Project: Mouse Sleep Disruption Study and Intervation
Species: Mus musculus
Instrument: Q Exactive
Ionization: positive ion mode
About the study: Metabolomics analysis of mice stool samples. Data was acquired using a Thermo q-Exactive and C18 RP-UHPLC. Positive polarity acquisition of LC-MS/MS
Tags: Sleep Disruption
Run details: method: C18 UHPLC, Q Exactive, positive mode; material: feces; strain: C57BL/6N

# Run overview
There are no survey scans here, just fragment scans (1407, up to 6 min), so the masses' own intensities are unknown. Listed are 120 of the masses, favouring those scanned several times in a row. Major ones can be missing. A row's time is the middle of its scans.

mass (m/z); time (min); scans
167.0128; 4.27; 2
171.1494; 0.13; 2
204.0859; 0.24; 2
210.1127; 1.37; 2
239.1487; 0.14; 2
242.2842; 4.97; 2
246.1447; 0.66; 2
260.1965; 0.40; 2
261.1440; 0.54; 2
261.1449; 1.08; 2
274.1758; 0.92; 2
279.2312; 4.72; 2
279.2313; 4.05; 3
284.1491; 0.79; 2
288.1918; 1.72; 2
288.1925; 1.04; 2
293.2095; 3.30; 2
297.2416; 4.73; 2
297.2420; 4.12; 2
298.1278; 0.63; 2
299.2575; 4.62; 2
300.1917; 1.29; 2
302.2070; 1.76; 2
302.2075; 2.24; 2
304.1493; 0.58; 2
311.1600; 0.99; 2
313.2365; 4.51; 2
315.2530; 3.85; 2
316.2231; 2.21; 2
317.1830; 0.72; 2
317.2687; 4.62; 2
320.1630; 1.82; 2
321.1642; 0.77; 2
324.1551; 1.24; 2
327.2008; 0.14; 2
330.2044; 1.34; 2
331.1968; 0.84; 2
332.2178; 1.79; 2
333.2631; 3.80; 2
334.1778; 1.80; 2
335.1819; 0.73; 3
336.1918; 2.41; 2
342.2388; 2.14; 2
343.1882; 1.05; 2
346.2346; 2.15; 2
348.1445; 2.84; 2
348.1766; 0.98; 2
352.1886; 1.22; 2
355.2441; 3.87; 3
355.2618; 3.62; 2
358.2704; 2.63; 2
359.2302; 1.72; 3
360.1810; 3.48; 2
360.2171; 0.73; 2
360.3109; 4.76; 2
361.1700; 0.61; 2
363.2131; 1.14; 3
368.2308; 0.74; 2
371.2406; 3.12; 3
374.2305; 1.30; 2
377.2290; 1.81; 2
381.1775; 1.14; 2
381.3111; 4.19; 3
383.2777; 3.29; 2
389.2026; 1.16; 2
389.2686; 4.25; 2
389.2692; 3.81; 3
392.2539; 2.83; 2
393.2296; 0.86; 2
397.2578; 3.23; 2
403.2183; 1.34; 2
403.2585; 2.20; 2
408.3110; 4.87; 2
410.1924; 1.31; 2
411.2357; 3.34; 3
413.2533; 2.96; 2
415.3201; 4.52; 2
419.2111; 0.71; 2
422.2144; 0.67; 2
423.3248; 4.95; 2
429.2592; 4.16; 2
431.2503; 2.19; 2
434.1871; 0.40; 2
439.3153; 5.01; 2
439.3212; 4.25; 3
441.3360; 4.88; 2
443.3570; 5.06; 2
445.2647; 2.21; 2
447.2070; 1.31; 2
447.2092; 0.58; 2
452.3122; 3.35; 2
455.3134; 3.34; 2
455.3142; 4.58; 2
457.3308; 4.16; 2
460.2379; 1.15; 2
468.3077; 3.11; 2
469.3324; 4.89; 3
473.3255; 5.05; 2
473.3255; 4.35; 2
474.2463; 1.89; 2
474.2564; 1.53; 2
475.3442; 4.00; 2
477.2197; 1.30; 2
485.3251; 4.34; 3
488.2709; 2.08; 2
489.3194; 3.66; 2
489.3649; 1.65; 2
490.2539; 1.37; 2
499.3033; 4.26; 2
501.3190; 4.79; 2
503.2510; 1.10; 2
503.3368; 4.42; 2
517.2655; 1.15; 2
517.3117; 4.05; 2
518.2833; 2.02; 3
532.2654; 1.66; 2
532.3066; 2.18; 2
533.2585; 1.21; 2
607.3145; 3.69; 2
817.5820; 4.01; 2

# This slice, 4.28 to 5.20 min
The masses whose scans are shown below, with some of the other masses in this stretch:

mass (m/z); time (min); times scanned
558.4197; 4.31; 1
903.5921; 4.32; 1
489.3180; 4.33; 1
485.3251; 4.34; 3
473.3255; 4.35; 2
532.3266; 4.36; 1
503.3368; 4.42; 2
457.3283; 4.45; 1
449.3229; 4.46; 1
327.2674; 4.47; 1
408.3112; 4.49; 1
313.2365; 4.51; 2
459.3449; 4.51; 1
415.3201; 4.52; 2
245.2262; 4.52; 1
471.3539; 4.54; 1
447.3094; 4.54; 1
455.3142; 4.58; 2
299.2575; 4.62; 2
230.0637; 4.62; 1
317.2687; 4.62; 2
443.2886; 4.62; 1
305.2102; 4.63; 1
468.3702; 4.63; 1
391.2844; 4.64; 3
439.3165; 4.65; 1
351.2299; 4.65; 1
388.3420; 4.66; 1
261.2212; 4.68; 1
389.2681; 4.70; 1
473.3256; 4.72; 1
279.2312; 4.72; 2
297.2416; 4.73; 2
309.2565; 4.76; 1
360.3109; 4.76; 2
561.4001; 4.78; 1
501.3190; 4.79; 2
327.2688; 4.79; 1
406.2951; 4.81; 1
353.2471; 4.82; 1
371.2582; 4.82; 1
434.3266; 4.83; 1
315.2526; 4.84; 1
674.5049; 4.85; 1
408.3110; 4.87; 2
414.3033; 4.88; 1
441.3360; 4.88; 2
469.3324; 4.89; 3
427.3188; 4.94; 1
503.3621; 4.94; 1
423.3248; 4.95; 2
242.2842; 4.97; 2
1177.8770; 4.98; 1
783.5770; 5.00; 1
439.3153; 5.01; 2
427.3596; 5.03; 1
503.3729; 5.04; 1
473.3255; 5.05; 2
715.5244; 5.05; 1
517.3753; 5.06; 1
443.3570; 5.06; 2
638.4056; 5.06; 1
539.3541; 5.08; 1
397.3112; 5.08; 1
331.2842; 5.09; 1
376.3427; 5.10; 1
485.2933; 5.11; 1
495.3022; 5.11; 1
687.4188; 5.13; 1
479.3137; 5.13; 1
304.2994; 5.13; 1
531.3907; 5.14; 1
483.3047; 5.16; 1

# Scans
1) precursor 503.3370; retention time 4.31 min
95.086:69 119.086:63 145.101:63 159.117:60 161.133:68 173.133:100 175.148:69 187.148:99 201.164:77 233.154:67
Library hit: ilexgeninA; C30H46O6; [M+H]+; CC1CCC2(C(=O)O)CCC3(C)C(=CCC4C5(C)CCC(O)C(C)(C(=O)O)C5CCC43C)C2C1(C)O.
Assigned peaks:
m/z 201.164 C15H21+
m/z 187.148 C14H19+
m/z 175.148 C13H19+
m/z 173.133 C13H17+
m/z 161.133 C12H17+
m/z 159.117 C12H15+
m/z 145.101 C11H13+
m/z 119.086 C9H11+
m/z 95.086 C7H11+

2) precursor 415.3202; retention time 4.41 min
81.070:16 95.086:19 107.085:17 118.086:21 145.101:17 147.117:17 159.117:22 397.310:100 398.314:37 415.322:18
Likely trihydroxycholestanoic acid, CC(CCCC(C)C1CCC2C3C(O)CC4CC(O)CCC4(C)C3CC(O)C12C)C(=O)O or a close isomer (C27H46O5, [M+H-2H2O]+). Likely class: Steroids and steroid derivatives.
Structure candidates for C27H46O5 [M+H-2H2O]+, most likely first:
trihydroxycholestanoic acid, CC(CCCC(C)C1CCC2C3C(O)CC4CC(O)CCC4(C)C3CC(O)C12C)C(=O)O: 0.20
CC(CCCC(C)C1CC(O)C2C3C(O)CC4CC(O)CCC4(C)C3CCC12C)C(=O)O: 0.06
CCC1C(O)C2C(CC(O)C3(C)C(C(C)CC(C)C(=O)O)CCC23)C2(C)CCC(O)CC12: 0.04
something else: 0.70
Assigned peaks:
m/z 415.322 precursor
m/z 397.310 C27H41O2+ (loss of H2O)
m/z 159.117 C12H15+
m/z 147.117 C11H15+
m/z 145.101 C11H13+
m/z 107.085 C8H11+
m/z 95.086 C7H11+
m/z 81.070 C6H9+

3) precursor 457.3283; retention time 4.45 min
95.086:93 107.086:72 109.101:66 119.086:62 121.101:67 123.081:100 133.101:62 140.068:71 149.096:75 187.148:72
Likely formula C29H44O4 ([M+H]+, ion C29H45O4+). This scan alone may not settle the call.
Assigned peaks:
m/z 187.148 C14H19+
m/z 149.096 C10H13O+
m/z 133.101 C10H13+
m/z 123.081 C8H11O+
m/z 121.101 C9H13+
m/z 119.086 C9H11+
m/z 109.101 C8H13+
m/z 107.086 C8H11+
m/z 95.086 C7H11+

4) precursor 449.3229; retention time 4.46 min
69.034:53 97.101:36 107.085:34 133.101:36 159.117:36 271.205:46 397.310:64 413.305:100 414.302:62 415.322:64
Ion formula probably C27H45O5+. Another ion of the same compound would help confirm this.
Assigned peaks:
m/z 413.305 C27H41O3+ (loss of 2 H2O)
m/z 271.205 C19H27O+
m/z 159.117 C12H15+
m/z 133.101 C10H13+
m/z 107.085 C8H11+
m/z 97.101 C7H13+
m/z 69.034 C4H5O+

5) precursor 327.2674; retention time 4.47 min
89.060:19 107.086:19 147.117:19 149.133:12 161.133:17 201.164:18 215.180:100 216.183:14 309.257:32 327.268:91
Ion formula C23H35O+; adduct and structure open. Likely class: Steroids and steroid derivatives.
Assigned peaks:
m/z 327.268 precursor
m/z 309.257 C23H33+ (loss of H2O)
m/z 215.180 C16H23+
m/z 201.164 C15H21+
m/z 161.133 C12H17+
m/z 149.133 C11H17+
m/z 147.117 C11H15+
m/z 107.086 C8H11+

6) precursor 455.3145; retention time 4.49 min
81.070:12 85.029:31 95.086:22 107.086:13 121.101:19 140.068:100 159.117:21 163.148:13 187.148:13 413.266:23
Ion formula C29H43O4+; adduct and structure open.
Assigned peaks:
m/z 187.148 C14H19+
m/z 163.148 C12H19+
m/z 159.117 C12H15+
m/z 121.101 C9H13+
m/z 107.086 C8H11+
m/z 95.086 C7H11+
m/z 85.029 C4H5O2+
m/z 81.070 C6H9+

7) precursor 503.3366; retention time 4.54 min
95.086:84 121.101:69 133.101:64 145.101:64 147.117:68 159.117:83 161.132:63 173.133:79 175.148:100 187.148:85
[M+H]+ of C30H46O6. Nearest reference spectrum ilexgeninA, CC1CCC2(C(=O)O)CCC3(C)C(=CCC4C5(C)CCC(O)C(C)(C(=O)O)C5CCC43C)C2C1(C)O; the fit is partial, so an isomer is as likely. Class: Lipids and lipid-like molecules / Prenol lipids.
Assigned peaks:
m/z 187.148 C14H19+
m/z 175.148 C13H19+
m/z 173.133 C13H17+
m/z 161.132 C12H17+
m/z 159.117 C12H15+
m/z 147.117 C11H15+
m/z 145.101 C11H13+
m/z 133.101 C10H13+
m/z 121.101 C9H13+
m/z 95.086 C7H11+

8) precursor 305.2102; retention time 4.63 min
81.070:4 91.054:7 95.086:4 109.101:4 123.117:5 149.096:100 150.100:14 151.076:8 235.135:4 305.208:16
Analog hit: 5'-Carboxy-alpha-chromanol | Cc1c(C)c2c(c(C)c1O)CCC(C)(CCCC(C)C(=O)O)O2 | [M+H]+ | delta -15.9949 | -O. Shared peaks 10, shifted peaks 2. Ion C19H29O3+, neutral C19H28O3. Probably one oxygen fewer (a deoxy form); the site is not known. Treat the relationship as a lead only.
Assigned peaks:
m/z 305.208 precursor
m/z 149.096 C10H13O+
m/z 123.117 C9H15+
m/z 109.101 C8H13+
m/z 95.086 C7H11+
m/z 81.070 C6H9+

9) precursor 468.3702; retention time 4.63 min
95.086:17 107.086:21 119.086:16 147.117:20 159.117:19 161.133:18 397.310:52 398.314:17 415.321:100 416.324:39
Likely trihydroxycholestanoic acid, CC(CCCC(C)C1CCC2C3C(O)CC4CC(O)CCC4(C)C3CC(O)C12C)C(=O)O (C27H46O5, [M+NH4]+). Likely class: Steroids and steroid derivatives.
Structure candidates for C27H46O5 [M+NH4]+, most likely first:
trihydroxycholestanoic acid, CC(CCCC(C)C1CCC2C3C(O)CC4CC(O)CCC4(C)C3CC(O)C12C)C(=O)O: 0.75
CC(CCCC(C)C1CC(O)C2C3C(O)CC4CC(O)CCC4(C)C3CCC12C)C(=O)O: 0.03
something else: 0.22
Assigned peaks:
m/z 415.321 C27H43O3+ (loss of 2 H2O + NH3)
m/z 397.310 C27H41O2+
m/z 161.133 C12H17+
m/z 159.117 C12H15+
m/z 147.117 C11H15+
m/z 119.086 C9H11+
m/z 107.086 C8H11+
m/z 95.086 C7H11+

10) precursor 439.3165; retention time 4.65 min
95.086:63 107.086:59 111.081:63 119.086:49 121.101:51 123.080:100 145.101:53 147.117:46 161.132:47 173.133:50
Ion formula probably C24H43N2O5+. Another ion of the same compound would help confirm this.
Assigned peaks:
m/z 173.133 C13H17+
m/z 161.132 C12H17+
m/z 147.117 C11H15+
m/z 145.101 C11H13+
m/z 123.080 C8H11O+
m/z 121.101 C9H13+
m/z 119.086 C9H11+
m/z 111.081 C7H11O+
m/z 107.086 C8H11+
m/z 95.086 C7H11+

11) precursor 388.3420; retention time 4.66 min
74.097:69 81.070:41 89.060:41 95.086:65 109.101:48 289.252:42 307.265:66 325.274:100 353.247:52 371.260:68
Ion formula C22H46NO4+; adduct and structure open.
Assigned peaks:
m/z 325.274 C20H37O3+
m/z 307.265 C20H35O2+
m/z 289.252 C20H33O+
m/z 109.101 C8H13+
m/z 95.086 C7H11+
m/z 81.070 C6H9+

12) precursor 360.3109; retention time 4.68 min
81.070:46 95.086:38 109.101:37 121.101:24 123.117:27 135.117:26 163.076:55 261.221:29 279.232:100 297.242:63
Likely formula C20H38O4 ([M+NH4]+, ion C20H42NO4+).
Assigned peaks:
m/z 297.242 C18H33O3+
m/z 279.232 C18H31O2+
m/z 261.221 C18H29O+
m/z 135.117 C10H15+
m/z 123.117 C9H15+
m/z 121.101 C9H13+
m/z 109.101 C8H13+
m/z 95.086 C7H11+
m/z 81.070 C6H9+

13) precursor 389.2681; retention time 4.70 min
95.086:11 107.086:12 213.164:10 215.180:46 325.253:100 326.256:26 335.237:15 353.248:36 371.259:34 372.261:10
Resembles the [M+H-H2O]+ spectrum of a known compound (CC(C=CC(=O)O)C1CCC2C3CCC4CC(O)CCC4(C)C3CC(O)C12C, m/z 373.2737); the precursor differs by +O. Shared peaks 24, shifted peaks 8. Ion formula C24H37O4+. The formula is firmer than the structure.
Assigned peaks:
m/z 371.259 C24H35O3+ (loss of H2O)
m/z 353.248 C24H33O2+ (loss of 2 H2O)
m/z 335.237 C24H31O+ (loss of 3 H2O)
m/z 325.253 C23H33O+ (loss of CH2O2 + H2O)
m/z 215.180 C16H23+
m/z 213.164 C16H21+
m/z 107.086 C8H11+
m/z 95.086 C7H11+

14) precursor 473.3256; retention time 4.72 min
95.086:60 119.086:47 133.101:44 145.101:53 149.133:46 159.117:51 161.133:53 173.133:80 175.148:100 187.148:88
Appears at about the same time as scan 9, and the two masses fit one molecule, C27H46O5, as [M+NH4]+ there and [M+Na]+ here. [M+Na]+ of C27H46O5; best candidate, uncertain: trihydroxycholestanoic acid, CC(CCCC(C)C1CCC2C3C(O)CC4CC(O)CCC4(C)C3CC(O)C12C)C(=O)O. Another ion of the same compound would help confirm this.
Assigned peaks:
m/z 187.148 C14H19+
m/z 175.148 C13H19+
m/z 173.133 C13H17+
m/z 161.133 C12H17+
m/z 159.117 C12H15+
m/z 149.133 C11H17+
m/z 145.101 C11H13+
m/z 133.101 C10H13+
m/z 119.086 C9H11+
m/z 95.086 C7H11+

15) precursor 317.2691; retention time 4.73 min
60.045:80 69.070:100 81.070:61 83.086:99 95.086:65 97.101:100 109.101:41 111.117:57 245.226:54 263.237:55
Likely 9,10-Dihydroxystearic acid, CCCCCCCCC(O)C(O)CCCCCCCC(=O)O or a close isomer (C18H36O4, [M+H]+). Likely class: Fatty Acyls.
Assigned peaks:
m/z 263.237 C18H31O+ (loss of 3 H2O)
m/z 245.226 C18H29+
m/z 111.117 C8H15+
m/z 109.101 C8H13+
m/z 97.101 C7H13+
m/z 95.086 C7H11+
m/z 83.086 C6H11+
m/z 81.070 C6H9+
m/z 69.070 C5H9+

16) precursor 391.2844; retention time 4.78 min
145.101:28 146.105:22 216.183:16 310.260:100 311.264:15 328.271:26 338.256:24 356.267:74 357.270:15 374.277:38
Ion formula probably C24H39O4+. Some main peaks are unassigned, so the spectrum may be mixed.

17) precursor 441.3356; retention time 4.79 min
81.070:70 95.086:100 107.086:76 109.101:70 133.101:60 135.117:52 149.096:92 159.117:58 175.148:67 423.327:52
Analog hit: Trametenolic acid | CC(C)=CCCC(C(=O)O)C1CCC2(C)C3=C(CCC12C)C1(C)CCC(O)C(C)(C)C1CC3 | [M+H-H2O]+ | delta +1.9793 | +O -CH2. (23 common, 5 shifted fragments) That gives C29H45O3+. The scaffold is a hypothesis.
Assigned peaks:
m/z 175.148 C13H19+
m/z 159.117 C12H15+
m/z 149.096 C10H13O+
m/z 135.117 C10H15+
m/z 133.101 C10H13+
m/z 109.101 C8H13+
m/z 107.086 C8H11+
m/z 95.086 C7H11+
m/z 81.070 C6H9+

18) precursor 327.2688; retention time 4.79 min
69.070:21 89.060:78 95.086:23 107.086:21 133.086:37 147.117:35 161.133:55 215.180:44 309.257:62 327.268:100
Ion formula probably C23H35O+.
Structure candidates, most likely first:
CC(CC=O)C1CCC2C3CCC4CC(O)CCC4(C)C3CC(O)C12C as [M+H-2H2O]+ (in silico): 0.06
C=C=CC(O)C1CCC2C3CCC4CC(O)CCC4(C)C3CCC12C as [M+H-H2O]+: 0.04
C=C1C=CCC23CCC4C(CCC5CC(O)CCC54C)C2CCC13 as [M+H]+: 0.04
something else: 0.86
Assigned peaks:
m/z 327.268 precursor
m/z 309.257 C23H33+ (loss of H2O)
m/z 215.180 C16H23+
m/z 161.133 C12H17+
m/z 147.117 C11H15+
m/z 107.086 C8H11+
m/z 95.086 C7H11+
m/z 69.070 C5H9+

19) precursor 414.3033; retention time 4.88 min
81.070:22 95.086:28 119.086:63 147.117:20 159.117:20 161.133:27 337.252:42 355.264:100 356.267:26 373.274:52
Fragments with one fitting formula: 161.133 C12H17+, 159.117 C12H15+, 147.117 C11H15+, 119.086 C9H11+, 95.086 C7H11+, 81.070 C6H9+.

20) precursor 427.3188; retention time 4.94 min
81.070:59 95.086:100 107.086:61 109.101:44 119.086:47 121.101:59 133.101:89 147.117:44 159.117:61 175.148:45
Level 3: related to the [M+H-H2O]+ ion of 24-oxocholesterol (LMST01010133), CC(C)C(=O)CCC(C)C1CCC2C3CC=C4CC(O)CCC4(C)C3CCC12C, with +CO2 (+43.9898 Da). (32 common, 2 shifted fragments) Ion formula C28H43O3+. Reads as a carboxyl group added. Treat the relationship as a lead only.
Assigned peaks:
m/z 175.148 C13H19+
m/z 159.117 C12H15+
m/z 147.117 C11H15+
m/z 133.101 C10H13+
m/z 121.101 C9H13+
m/z 119.086 C9H11+
m/z 109.101 C8H13+
m/z 107.086 C8H11+
m/z 95.086 C7H11+
m/z 81.070 C6H9+

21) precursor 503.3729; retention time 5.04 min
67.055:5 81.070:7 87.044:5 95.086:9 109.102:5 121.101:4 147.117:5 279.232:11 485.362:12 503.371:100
Ion formula C29H52NaO5+; adduct and structure open.
Assigned peaks:
m/z 503.371 precursor
m/z 485.362 C29H50NaO4+ (loss of H2O)
m/z 279.232 C18H31O2+
m/z 147.117 C11H15+
m/z 121.101 C9H13+
m/z 109.102 C8H13+
m/z 95.086 C7H11+
m/z 87.044 C4H7O2+
m/z 81.070 C6H9+
m/z 67.055 C5H7+

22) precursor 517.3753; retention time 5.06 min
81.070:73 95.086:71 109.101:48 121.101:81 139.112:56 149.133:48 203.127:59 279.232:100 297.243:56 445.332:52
Likely formula C28H52O8 ([M+H]+, ion C28H53O8+). Likely class: Fatty Acyls.
Assigned peaks:
m/z 445.332 C28H45O4+
m/z 297.243 C18H33O3+
m/z 279.232 C18H31O2+
m/z 203.127 C10H19O4+
m/z 149.133 C11H17+
m/z 139.112 C9H15O+
m/z 121.101 C9H13+
m/z 109.101 C8H13+
m/z 95.086 C7H11+
m/z 81.070 C6H9+

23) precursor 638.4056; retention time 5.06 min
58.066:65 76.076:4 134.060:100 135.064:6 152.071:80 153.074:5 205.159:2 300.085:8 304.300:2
Ion formula C38H56NO7+; adduct and structure open. Likely class: Prenol lipids.
Assigned peaks:
m/z 152.071 C8H10NO2+
m/z 134.060 C8H8NO+
m/z 58.066 C3H8N+

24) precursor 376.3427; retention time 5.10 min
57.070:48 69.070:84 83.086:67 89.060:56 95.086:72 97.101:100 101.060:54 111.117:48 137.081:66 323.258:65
Likely formula C21H42O4 ([M+NH4]+, ion C21H46NO4+).
Assigned peaks:
m/z 137.081 C5H13O4+
m/z 111.117 C8H15+
m/z 101.060 C5H9O2+
m/z 97.101 C7H13+
m/z 95.086 C7H11+
m/z 83.086 C6H11+
m/z 69.070 C5H9+
m/z 57.070 C4H9+

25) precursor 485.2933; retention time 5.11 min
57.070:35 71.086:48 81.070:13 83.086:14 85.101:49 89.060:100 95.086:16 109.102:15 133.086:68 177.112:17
Fragments with one fitting formula: 109.102 C8H13+, 95.086 C7H11+, 89.060 C4H9O2+, 85.101 C6H13+, 83.086 C6H11+, 81.070 C6H9+, 71.086 C5H11+, 57.070 C4H9+. Commonly read as 89.060 (polyethylene glycol unit), though other structures fit. Candidate ion formulas, none certain: C22H45O11+ 0.09.

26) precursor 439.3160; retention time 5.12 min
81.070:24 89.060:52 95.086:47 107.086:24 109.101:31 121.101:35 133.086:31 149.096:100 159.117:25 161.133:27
Candidate ion formulas, none certain: C24H43N2O5+ 0.67. Under C24H43N2O5+: fragments: 161.133 C12H17+, 159.117 C12H15+, 149.096 C10H13O+, 121.101 C9H13+, 109.101 C8H13+, 107.086 C8H11+, 95.086 C7H11+, 81.070 C6H9+.

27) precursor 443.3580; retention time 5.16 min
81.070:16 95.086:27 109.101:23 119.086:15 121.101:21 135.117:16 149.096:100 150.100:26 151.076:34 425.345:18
Candidate ion formulas, none certain: C23H47N4O4+ 0.70. The first would be C23H46N4O4 as [M+H]+. Under C23H47N4O4+: fragments: 151.076 C9H11O2+, 149.096 C10H13O+, 135.117 C10H15+, 121.101 C9H13+, 119.086 C9H11+, 109.101 C8H13+, 95.086 C7H11+, 81.070 C6H9+.

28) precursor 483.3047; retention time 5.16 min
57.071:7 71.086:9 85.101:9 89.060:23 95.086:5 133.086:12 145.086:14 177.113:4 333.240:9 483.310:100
Ion formula probably C28H44NaO5+. This scan alone may not settle the call.
Assigned peaks:
m/z 483.310 precursor
m/z 333.240 C19H34NaO3+
m/z 145.086 C7H13O3+
m/z 95.086 C7H11+
m/z 85.101 C6H13+
m/z 71.086 C5H11+
m/z 57.071 C4H9+

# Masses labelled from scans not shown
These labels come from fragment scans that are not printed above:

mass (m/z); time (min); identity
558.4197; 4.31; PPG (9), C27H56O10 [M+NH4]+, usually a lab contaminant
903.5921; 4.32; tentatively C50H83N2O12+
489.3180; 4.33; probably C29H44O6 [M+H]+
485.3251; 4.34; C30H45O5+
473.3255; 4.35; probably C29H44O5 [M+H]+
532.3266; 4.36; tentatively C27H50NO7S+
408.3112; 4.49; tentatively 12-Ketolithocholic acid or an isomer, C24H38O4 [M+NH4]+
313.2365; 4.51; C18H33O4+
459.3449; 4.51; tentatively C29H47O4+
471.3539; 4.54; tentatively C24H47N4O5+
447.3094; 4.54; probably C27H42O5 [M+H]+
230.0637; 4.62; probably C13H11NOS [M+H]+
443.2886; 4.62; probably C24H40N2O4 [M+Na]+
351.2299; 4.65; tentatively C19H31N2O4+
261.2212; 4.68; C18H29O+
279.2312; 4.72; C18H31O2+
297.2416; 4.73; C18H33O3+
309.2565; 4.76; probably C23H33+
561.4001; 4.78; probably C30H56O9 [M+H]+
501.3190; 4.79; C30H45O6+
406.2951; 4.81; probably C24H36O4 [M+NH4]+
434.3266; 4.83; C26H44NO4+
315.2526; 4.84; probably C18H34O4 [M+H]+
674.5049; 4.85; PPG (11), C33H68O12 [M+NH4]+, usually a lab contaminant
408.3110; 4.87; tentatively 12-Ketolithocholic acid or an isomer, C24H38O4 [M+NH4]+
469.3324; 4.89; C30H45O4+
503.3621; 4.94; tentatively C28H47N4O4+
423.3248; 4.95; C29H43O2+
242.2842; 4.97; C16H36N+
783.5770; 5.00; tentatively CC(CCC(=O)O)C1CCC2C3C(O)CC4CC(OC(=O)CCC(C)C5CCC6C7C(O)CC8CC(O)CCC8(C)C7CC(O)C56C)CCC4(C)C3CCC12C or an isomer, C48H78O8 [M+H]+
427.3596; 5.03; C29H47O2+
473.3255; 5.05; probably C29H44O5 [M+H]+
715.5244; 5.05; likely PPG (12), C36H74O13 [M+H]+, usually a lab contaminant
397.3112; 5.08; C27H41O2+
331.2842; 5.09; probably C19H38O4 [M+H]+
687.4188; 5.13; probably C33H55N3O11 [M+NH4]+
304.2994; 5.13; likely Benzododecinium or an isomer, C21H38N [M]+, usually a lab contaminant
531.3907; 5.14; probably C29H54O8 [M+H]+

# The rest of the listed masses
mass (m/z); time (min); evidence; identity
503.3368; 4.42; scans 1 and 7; putatively ilexgeninA, C30H46O6 [M+H]+
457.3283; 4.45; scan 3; probably C29H44O4 [M+H]+
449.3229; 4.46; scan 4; tentatively C27H45O5+
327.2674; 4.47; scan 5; C23H35O+
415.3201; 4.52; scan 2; likely trihydroxycholestanoic acid or an isomer, C27H46O5 [M+H-2H2O]+
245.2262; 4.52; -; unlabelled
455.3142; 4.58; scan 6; C29H43O4+
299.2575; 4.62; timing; probably [M+H-H2O]+ of the molecule that gives 317.2687 (likely 9,10-Dihydroxystearic acid or an isomer)
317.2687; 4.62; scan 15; likely 9,10-Dihydroxystearic acid or an isomer, C18H36O4 [M+H]+
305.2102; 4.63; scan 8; probably C19H28O3 [M+H]+
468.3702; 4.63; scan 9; likely trihydroxycholestanoic acid, C27H46O5 [M+NH4]+
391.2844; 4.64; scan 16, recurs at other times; tentatively C24H39O4+ (the spectrum may be mixed) (perhaps background, or a peak's tail)
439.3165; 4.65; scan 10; tentatively C24H43N2O5+
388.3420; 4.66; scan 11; C22H46NO4+
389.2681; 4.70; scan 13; C24H37O4+
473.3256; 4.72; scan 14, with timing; probably [M+Na]+ of the molecule that gives 468.3702 (likely trihydroxycholestanoic acid)
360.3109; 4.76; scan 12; probably C20H38O4 [M+NH4]+
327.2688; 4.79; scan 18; tentatively C23H35O+
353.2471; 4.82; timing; probably [M+H-2H2O]+ of the molecule that gives 406.2951 (C24H36O4)
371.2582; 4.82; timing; probably [M+H-H2O]+ of the molecule that gives 406.2951 (C24H36O4)
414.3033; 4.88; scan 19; unlabelled
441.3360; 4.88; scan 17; C29H45O3+
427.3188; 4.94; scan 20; C28H43O3+
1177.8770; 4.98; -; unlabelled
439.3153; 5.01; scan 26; unlabelled
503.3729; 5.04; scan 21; C29H52NaO5+
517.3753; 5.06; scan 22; probably C28H52O8 [M+H]+
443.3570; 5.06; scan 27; unlabelled
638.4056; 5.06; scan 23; C38H56NO7+
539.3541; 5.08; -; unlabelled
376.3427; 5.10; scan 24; probably C21H42O4 [M+NH4]+
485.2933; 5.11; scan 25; unlabelled
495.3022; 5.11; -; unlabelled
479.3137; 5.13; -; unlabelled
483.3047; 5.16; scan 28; tentatively C28H44NaO5+

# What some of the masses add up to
- At 4.62 min, 2 masses probably come from one molecule, likely 9,10-Dihydroxystearic acid or an isomer (C18H36O4): 317.2687 [M+H]+ and 299.2575 [M+H-H2O]+.
- At 4.63 min, 2 masses probably come from one molecule, likely trihydroxycholestanoic acid (C27H46O5): 468.3702 [M+NH4]+ and 473.3256 [M+Na]+.
- At 4.81 min, 3 masses probably come from one molecule, C24H36O4: 406.2951 [M+NH4]+, 371.2582 [M+H-H2O]+ and 353.2471 [M+H-2H2O]+.